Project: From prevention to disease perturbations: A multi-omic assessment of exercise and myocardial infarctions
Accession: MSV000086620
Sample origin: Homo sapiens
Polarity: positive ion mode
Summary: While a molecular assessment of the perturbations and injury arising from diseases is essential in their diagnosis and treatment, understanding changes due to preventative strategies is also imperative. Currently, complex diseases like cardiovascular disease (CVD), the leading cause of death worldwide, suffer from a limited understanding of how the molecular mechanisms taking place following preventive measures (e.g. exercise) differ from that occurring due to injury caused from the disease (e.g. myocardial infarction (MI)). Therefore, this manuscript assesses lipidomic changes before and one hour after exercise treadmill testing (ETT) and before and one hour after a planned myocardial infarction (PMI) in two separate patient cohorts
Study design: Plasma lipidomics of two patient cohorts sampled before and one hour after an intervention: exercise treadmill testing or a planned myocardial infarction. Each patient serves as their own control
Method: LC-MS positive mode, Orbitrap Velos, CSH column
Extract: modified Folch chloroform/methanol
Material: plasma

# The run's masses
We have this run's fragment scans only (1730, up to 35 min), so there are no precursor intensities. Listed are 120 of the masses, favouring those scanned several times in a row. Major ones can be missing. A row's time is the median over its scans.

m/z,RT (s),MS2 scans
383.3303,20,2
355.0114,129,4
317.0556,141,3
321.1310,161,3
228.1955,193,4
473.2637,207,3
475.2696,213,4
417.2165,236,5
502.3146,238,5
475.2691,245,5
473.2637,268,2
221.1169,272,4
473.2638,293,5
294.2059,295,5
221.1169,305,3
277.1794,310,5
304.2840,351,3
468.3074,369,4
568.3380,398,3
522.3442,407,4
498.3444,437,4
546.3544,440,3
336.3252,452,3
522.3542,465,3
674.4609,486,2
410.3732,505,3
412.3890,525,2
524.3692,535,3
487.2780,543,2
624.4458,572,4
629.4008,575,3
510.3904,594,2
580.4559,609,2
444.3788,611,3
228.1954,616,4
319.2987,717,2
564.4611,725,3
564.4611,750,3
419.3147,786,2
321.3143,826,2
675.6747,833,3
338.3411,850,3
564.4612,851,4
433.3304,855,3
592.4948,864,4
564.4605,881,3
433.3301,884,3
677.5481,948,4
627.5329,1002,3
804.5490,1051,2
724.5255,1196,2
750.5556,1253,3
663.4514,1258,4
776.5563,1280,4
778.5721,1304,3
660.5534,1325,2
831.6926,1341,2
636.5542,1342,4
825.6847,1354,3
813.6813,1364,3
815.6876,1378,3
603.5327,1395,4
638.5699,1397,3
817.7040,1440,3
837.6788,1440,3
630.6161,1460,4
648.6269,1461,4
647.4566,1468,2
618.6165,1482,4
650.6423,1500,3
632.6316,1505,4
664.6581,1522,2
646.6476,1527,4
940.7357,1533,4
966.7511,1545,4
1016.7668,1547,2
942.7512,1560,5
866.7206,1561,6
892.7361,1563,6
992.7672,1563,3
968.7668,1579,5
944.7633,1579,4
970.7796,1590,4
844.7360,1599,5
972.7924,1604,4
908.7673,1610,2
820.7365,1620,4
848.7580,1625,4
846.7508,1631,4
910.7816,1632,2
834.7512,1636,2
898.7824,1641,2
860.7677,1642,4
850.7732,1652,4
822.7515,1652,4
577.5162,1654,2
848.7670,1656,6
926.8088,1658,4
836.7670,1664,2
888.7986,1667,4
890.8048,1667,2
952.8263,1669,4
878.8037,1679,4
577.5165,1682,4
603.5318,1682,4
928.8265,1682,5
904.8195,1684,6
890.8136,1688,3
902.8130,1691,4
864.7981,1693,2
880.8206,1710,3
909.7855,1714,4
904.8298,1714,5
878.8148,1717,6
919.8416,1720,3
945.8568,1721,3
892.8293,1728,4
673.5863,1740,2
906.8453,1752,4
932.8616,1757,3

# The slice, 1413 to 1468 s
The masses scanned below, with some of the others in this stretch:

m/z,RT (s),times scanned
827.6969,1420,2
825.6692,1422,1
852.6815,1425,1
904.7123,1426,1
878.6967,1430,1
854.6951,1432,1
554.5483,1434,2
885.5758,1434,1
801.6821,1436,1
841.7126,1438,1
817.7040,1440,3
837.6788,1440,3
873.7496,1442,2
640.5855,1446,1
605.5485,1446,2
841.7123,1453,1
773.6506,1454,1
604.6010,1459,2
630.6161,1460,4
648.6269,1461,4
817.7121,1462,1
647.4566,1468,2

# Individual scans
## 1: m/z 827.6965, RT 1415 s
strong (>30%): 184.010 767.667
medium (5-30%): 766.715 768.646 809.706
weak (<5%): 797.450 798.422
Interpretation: Tentative composition C48H96N2O6P+. This scan alone may not settle the call.

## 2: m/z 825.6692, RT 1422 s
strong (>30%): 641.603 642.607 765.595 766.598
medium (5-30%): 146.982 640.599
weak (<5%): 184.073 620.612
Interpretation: A weak lead: SM 41:1;O2, C46H93N2O6P, [M+Na]+. The selected precursor is its M+2 isotope peak.

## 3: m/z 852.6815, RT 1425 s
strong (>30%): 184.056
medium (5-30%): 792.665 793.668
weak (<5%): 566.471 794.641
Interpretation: The ion is C50H95NO7P+. This scan alone may not settle the call.

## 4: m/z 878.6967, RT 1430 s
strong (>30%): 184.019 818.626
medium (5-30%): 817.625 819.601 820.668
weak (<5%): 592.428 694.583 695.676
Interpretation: Tentative composition C52H97NO7P+. This scan alone may not settle the call. Some main peaks are unassigned, so the spectrum may be mixed.

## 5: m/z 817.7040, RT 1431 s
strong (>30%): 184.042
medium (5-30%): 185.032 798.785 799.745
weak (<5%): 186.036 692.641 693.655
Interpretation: Tentative composition C47H96N2O6P+. The selected precursor is its M+2 isotope peak.

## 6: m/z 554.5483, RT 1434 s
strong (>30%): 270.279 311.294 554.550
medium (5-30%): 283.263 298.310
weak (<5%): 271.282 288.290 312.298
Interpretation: Tentative composition C35H72NO3+. This scan alone may not settle the call.
Peaks:
- 270.279 = C17H36NO+
- 283.263 = C18H35O2+
- 288.290 = C17H38NO2+
- 298.310 = C19H40NO+
- 311.294 = C20H39O2+
- 554.550 = C35H72NO3+ (precursor)

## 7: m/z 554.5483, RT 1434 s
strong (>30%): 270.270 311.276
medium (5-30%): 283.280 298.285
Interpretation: Tentative composition C35H72NO3+. This scan alone may not settle the call.

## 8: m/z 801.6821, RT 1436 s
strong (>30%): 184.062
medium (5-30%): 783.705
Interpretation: Tentative composition C46H94N2O6P+.

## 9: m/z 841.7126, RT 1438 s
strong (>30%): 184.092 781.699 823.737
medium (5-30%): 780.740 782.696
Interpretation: Tentative composition C49H98N2O6P+. This scan alone may not settle the call. Some main peaks are unassigned, so the spectrum may be mixed.

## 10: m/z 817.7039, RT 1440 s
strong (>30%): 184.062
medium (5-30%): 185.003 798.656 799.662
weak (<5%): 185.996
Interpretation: Tentative composition C47H96N2O6P+. The selected precursor is its M+2 isotope peak.

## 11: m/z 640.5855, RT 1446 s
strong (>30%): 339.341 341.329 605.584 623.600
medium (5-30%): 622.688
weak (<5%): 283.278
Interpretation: The ion is C39H78NO5+. This scan alone may not settle the call. Some main peaks are unassigned, so the spectrum may be mixed.

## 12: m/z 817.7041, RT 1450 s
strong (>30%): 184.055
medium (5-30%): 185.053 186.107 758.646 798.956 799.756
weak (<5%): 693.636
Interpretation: Tentative composition C47H96N2O6P+. The selected precursor is its M+2 isotope peak.

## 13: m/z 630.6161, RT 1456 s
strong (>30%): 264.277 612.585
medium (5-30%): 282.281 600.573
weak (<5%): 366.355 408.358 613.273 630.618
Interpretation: A weak lead: Cer 42:2;O2, C42H81NO3, [M+H-H2O]+. This scan alone may not settle the call.
Peaks:
- 600.573 = C40H74NO2+ (C2H6 lost)
- 612.585 = C42H76O2+•
- 630.618 = C42H80NO2+ (precursor)

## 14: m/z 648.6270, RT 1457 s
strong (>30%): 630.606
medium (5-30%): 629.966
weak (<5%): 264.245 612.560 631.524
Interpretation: Appears at about the same time as scan 13, and the two masses fit one molecule, C42H81NO3, as [M+H-H2O]+ there and [M+H]+ here. From this scan alone: Likely inorganic or metal-containing ion.

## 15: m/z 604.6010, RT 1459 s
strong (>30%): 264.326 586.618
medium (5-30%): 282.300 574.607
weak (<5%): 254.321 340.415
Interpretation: Tentative composition C40H78NO2+. This scan alone may not settle the call. Some main peaks are unassigned, so the spectrum may be mixed.

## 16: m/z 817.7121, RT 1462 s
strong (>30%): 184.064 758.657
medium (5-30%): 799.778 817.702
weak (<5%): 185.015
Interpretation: Tentative composition C47H98N2O6P+. This scan alone may not settle the call.

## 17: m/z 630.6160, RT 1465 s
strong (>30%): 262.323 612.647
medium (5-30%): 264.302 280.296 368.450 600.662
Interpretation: The ion is C42H80NO2+. This scan alone may not settle the call. Some main peaks are unassigned, so the spectrum may be mixed.

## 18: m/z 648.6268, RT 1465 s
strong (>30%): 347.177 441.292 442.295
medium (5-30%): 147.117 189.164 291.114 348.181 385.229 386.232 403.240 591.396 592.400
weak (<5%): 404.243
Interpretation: Comes out with scan 13, and together they fit one molecule, C42H81NO3, as [M+H-H2O]+ there and [M+H]+ here. So this ion is probably C42H82NO3+.

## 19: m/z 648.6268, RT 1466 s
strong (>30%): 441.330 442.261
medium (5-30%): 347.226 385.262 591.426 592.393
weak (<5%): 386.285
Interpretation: Elutes with scan 13, and together they fit one molecule, C42H81NO3, as [M+H-H2O]+ there and [M+H]+ here. So this ion is probably C42H82NO3+.

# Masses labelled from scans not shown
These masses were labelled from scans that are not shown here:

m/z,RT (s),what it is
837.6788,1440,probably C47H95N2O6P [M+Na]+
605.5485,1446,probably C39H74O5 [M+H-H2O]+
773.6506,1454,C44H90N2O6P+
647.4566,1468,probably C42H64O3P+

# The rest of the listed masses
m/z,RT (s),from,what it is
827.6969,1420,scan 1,tentatively C48H96N2O6P+
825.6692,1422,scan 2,perhaps an isotope peak of C46H93N2NaO6P+
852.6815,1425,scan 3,probably C50H95NO7P+
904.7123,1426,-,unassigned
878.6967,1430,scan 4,tentatively C52H97NO7P+ (the spectrum may be mixed)
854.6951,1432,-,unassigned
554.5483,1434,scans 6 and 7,tentatively C35H72NO3+
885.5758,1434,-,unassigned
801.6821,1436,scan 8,tentatively C46H94N2O6P+
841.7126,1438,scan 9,tentatively C49H98N2O6P+ (the spectrum may be mixed)
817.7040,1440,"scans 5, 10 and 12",perhaps an isotope peak of C47H96N2O6P+
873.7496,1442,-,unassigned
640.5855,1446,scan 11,probably C39H78NO5+ (the spectrum may be mixed)
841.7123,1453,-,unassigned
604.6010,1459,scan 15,tentatively C40H78NO2+ (the spectrum may be mixed)
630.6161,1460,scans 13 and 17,"tentatively Cer 42:2;O2, C42H81NO3 [M+H-H2O]+"
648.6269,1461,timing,probably [M+H]+ of the molecule that gives 630.6161 (tentatively Cer 42:2;O2)
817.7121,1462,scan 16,tentatively C47H98N2O6P+

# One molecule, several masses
- At 1460 s, 2 masses probably come from one molecule, tentatively Cer 42:2;O2 (C42H81NO3): 630.6161 [M+H-H2O]+ and 648.6269 [M+H]+.